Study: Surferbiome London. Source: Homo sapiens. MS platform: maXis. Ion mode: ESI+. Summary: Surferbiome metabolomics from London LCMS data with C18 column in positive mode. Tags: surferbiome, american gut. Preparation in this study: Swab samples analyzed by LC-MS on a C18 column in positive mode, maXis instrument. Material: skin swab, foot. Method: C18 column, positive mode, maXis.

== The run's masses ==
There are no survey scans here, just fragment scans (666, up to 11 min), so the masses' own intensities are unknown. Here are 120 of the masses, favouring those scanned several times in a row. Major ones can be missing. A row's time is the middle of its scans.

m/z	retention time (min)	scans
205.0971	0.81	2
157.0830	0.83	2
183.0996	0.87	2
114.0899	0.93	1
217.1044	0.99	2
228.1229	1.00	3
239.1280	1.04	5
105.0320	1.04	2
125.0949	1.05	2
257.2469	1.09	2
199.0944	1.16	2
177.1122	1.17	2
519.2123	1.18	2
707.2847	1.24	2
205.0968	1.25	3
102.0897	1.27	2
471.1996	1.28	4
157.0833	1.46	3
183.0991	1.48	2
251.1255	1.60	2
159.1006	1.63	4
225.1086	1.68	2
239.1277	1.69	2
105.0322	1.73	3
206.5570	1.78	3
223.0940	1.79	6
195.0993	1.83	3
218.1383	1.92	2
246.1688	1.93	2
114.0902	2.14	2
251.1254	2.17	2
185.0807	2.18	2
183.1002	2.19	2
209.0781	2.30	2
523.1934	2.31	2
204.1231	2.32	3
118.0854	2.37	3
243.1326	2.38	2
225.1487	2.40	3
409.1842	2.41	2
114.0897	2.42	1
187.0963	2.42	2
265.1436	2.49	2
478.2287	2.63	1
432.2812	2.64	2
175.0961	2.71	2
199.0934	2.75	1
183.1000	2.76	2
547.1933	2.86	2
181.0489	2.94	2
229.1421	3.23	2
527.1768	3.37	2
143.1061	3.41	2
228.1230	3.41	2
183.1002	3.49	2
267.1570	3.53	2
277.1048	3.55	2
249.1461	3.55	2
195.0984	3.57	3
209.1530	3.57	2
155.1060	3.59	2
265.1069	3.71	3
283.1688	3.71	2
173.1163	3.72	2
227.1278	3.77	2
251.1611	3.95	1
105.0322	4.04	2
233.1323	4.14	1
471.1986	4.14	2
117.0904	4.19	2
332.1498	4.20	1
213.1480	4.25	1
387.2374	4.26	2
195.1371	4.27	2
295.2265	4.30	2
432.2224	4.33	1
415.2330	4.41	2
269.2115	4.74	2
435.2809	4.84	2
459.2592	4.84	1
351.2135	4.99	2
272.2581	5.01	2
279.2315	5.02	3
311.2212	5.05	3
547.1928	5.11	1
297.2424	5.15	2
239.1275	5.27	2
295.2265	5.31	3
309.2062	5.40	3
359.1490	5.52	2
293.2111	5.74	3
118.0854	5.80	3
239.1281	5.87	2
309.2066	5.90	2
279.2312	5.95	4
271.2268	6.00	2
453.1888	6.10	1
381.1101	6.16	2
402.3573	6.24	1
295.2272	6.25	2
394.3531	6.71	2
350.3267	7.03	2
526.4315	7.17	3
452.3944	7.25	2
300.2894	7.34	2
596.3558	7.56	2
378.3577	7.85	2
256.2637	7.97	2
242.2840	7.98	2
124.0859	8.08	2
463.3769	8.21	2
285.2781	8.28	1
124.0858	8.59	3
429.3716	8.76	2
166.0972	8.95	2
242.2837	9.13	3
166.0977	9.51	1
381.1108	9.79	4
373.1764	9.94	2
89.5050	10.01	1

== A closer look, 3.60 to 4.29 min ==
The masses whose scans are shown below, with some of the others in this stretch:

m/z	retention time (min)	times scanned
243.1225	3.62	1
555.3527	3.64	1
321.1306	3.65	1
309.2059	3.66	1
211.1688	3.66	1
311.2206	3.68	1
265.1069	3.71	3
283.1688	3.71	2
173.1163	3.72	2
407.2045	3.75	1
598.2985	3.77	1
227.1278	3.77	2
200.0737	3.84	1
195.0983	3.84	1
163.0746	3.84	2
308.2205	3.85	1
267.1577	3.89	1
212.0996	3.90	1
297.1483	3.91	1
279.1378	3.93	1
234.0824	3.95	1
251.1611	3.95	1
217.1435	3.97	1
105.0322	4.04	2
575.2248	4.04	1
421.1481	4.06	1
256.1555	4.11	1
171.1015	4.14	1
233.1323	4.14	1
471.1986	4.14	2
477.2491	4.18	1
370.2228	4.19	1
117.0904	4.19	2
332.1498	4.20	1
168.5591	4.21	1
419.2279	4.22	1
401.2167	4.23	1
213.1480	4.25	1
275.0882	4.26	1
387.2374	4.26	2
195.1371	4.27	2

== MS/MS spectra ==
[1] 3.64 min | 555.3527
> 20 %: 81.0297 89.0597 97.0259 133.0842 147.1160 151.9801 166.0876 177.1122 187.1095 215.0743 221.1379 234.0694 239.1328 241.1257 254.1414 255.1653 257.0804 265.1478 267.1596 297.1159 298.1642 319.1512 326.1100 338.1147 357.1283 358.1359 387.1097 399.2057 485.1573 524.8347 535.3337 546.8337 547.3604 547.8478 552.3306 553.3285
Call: Tentative composition C26H47N6O7+. The call may need more than this one scan.
Fragment ions:
147.1160 C11H15+
187.1095 C11H13N3+•
239.1328 C7H19N4O5+
254.1414 C16H18N2O+•
255.1653 C8H23N4O5+
297.1159 C7H17N6O7+
357.1283 C13H19N5O7+•
358.1359 C13H20N5O7+

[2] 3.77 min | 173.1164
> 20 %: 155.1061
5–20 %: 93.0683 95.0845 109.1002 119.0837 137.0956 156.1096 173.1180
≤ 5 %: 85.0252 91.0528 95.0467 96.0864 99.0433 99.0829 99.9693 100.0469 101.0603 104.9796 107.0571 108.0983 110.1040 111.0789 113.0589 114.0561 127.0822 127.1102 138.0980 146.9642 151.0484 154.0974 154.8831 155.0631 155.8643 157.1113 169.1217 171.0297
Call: Ion C9H17O3+, likely [M+H]+ of C9H16O3; structure open.
Ranked candidates for C9H16O3 [M+H]+:
4-oxononanoic acid, CCCCCC(=O)CCC(=O)O, p=0.20
6-(2-hydroxybutyl)oxan-2-one, CCC(O)CC1CCCC(=O)O1, p=0.06
other, p=0.74
Fragment ions:
91.0528 C7H7+
95.0845 C7H11+ loss of C2H6O3
109.1002 C8H13+ loss of CH2O2 + H2O
113.0589 C6H9O2+ loss of C3H8O
137.0956 C9H13O+ loss of 2 H2O
155.1061 C9H15O2+ loss of H2O
173.1180 C9H17O3+ precursor

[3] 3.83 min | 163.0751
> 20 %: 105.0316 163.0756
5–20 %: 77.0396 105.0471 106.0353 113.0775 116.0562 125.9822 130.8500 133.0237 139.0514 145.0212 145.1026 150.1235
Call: Ion formula C10H11O2+; adduct and structure open. A better scan would help confirm this.

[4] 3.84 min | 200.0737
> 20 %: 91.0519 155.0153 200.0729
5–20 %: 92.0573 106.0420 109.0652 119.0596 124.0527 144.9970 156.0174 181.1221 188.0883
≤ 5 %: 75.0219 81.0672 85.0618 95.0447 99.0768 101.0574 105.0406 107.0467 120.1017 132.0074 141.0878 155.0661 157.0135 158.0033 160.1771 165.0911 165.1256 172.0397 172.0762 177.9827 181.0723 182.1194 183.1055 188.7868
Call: Ion formula C9H14NO2S+; adduct and structure open.
Fragment ions:
109.0652 C7H9O+ loss of C2H5NOS
155.0153 C7H7O2S+ loss of C2H7N
200.0729 C9H14NO2S+ precursor

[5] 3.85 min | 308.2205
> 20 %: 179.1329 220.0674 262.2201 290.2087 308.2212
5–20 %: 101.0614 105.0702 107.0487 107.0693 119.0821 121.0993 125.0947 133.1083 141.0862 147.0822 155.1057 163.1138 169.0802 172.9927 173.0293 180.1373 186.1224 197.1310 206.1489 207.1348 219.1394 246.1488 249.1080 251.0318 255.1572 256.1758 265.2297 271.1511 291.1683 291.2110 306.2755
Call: Tentative composition C18H30NO3+. A better scan would help confirm this.

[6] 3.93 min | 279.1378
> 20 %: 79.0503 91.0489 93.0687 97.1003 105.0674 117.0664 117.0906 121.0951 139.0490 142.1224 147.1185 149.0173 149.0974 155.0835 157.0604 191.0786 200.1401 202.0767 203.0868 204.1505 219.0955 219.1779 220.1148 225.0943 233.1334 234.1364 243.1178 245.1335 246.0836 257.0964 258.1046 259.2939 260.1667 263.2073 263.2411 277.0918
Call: Tentative composition C19H19O2+. Another ion of the same compound would help confirm this. Some main peaks are unassigned, so the spectrum may be mixed.

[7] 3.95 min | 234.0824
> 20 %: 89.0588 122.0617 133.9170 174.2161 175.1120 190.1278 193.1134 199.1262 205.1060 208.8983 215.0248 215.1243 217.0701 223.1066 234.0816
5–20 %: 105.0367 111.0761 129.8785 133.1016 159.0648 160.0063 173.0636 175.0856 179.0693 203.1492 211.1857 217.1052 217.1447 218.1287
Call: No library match. No confident formula. Low-mass fragments fit 89.0588 C4H9O2+.

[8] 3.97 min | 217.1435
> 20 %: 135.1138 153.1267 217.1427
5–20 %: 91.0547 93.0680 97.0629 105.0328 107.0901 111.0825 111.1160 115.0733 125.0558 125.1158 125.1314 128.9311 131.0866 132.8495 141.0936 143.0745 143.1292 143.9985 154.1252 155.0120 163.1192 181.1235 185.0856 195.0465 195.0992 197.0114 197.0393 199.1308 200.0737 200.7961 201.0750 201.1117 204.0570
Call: Ion formula C11H21O4+; adduct and structure open.

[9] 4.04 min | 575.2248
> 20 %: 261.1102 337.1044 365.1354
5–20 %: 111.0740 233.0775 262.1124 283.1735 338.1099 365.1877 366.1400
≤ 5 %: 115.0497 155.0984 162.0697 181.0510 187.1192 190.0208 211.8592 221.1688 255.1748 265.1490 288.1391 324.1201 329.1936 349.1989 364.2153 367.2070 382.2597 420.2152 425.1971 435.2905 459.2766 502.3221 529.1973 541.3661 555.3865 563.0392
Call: Ion C31H36NaO9+, likely [M+Na]+ of C31H36O9; structure open.
Fragment ions:
233.0775 C11H14NaO4+
283.1735 C12H27O7+

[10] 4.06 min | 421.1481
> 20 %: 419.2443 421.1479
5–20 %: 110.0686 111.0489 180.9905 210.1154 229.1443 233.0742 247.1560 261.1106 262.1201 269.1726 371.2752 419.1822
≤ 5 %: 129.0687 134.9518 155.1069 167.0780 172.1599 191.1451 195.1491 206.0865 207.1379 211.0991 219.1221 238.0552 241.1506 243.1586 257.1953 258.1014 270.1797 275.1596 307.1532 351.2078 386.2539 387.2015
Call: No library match. No confident formula. Low-mass fragments fit 155.1069 C9H15O2+, 129.0687 C10H9+.

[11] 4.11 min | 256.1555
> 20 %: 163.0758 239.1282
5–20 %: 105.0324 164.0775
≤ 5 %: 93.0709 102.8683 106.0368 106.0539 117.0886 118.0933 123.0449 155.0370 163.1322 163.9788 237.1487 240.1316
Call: Tentative composition C13H22NO4+. A better scan would help confirm this.

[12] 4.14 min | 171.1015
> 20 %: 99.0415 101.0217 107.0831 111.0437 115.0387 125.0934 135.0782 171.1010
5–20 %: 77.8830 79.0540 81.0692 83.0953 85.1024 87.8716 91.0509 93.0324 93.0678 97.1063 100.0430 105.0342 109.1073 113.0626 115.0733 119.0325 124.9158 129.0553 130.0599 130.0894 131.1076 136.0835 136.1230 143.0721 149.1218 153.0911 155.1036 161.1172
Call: Ion formula C9H15O3+; adduct and structure open.

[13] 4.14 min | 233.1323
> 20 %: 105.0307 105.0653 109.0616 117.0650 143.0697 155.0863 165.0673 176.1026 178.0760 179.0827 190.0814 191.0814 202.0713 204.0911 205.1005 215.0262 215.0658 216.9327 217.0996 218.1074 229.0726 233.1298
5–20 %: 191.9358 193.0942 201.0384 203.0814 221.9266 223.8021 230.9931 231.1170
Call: Tentative composition C18H17+. The call may need more than this one scan.

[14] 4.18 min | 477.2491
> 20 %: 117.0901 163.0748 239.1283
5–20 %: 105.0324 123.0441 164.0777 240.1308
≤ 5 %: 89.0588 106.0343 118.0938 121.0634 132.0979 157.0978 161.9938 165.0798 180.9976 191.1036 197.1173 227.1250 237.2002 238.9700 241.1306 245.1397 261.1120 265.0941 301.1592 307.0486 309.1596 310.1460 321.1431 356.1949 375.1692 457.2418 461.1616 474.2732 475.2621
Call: Ion C26H37O8+, likely [2M+H]+ of C13H18O4; structure open. Another ion of the same compound would help confirm this.
Fragment ions:
105.0324 C7H5O+
117.0901 C6H13O2+
123.0441 C7H7O2+
163.0748 C10H11O2+

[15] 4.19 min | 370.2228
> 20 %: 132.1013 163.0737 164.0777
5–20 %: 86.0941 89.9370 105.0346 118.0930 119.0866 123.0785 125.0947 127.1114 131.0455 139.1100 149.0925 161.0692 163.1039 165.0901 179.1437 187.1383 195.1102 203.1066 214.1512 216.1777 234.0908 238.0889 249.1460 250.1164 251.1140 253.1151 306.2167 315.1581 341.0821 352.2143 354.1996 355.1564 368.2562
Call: Ion formula C19H32NO6+; adduct and structure open.

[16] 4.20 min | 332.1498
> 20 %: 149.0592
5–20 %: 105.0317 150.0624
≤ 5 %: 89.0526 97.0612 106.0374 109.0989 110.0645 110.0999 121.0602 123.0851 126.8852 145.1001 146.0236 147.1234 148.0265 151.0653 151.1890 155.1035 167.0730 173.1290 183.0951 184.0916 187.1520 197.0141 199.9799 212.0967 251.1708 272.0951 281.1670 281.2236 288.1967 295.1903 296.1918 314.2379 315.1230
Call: Tentative composition C18H22NO5+. A better scan would help confirm this.
Fragment ions:
149.0592 C9H9O2+

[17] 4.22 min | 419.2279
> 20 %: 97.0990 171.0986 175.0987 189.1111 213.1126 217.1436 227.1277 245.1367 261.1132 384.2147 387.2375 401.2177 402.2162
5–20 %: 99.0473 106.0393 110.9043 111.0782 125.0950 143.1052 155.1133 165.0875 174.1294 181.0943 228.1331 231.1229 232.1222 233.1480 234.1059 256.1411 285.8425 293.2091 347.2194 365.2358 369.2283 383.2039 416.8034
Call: Tentative composition C20H35O9+.
Fragment ions:
125.0950 C8H13O+
143.1052 C8H15O2+
189.1111 C9H17O4+
213.1126 C11H17O4+
217.1436 C11H21O4+
227.1277 C12H19O4+
231.1229 C11H19O5+
245.1367 C12H21O5+
293.2091 C18H29O3+
383.2039 C20H31O7+ loss of 2 H2O
384.2147 C20H32O7+•
401.2177 C20H33O8+ loss of H2O

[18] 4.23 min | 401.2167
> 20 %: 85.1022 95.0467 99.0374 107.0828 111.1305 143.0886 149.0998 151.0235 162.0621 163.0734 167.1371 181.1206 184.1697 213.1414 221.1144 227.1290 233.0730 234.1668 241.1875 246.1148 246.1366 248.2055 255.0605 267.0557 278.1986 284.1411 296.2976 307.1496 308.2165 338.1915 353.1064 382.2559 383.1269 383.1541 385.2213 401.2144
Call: Tentative composition C20H33O8+. A better scan would help confirm this. Some main peaks are unassigned, so the spectrum may be mixed.

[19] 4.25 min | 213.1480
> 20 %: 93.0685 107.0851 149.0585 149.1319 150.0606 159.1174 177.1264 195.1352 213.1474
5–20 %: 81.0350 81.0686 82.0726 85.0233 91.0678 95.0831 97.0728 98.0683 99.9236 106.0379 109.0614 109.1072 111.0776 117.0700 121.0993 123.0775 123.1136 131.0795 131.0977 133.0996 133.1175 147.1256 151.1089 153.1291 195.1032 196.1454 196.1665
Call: Ion formula C12H21O3+; adduct and structure open. Some main peaks are unassigned, so the spectrum may be mixed.

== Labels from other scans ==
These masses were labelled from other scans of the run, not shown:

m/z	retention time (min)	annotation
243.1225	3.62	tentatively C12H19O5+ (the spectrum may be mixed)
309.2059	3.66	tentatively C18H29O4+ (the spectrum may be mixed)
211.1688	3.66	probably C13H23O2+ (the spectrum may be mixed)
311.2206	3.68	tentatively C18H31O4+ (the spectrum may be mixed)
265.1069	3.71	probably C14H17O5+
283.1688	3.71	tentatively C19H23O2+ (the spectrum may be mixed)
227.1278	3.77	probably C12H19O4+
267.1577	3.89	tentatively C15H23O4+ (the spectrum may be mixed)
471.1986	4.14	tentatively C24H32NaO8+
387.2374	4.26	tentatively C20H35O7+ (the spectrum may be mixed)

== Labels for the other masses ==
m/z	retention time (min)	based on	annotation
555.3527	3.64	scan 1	tentatively C26H47N6O7+
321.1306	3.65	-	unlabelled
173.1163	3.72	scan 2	probably C9H16O3 [M+H]+
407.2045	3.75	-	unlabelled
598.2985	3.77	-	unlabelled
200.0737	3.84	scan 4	C9H14NO2S+
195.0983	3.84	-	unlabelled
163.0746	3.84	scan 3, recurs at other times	probably C10H11O2+ (perhaps background, or a peak's tail)
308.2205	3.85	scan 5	tentatively C18H30NO3+
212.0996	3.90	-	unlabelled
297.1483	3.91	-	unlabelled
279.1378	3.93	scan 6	tentatively C19H19O2+ (the spectrum may be mixed)
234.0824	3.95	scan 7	unlabelled
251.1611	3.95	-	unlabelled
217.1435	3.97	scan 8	probably C11H21O4+
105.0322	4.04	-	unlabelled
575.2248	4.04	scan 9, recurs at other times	probably C31H36O9 [M+Na]+ (perhaps background, or a peak's tail)
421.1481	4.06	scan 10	unlabelled
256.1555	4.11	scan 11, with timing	probably [M+NH4]+ of the molecule that gives 477.2491 (C13H18O4)
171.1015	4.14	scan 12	probably C9H15O3+
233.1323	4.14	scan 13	tentatively C18H17+
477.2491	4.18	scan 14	probably C13H18O4 [2M+H]+
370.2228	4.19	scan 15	probably C19H32NO6+
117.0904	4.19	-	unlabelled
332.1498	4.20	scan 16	tentatively C18H22NO5+
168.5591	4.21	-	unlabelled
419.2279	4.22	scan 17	tentatively C20H35O9+
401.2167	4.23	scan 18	tentatively C20H33O8+ (the spectrum may be mixed)
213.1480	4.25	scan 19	probably C12H21O3+ (the spectrum may be mixed)
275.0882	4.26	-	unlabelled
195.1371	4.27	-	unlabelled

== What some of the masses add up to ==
- At 4.18 min, 2 masses probably come from one molecule, C13H18O4: 477.2491 [2M+H]+ and 256.1555 [M+NH4]+.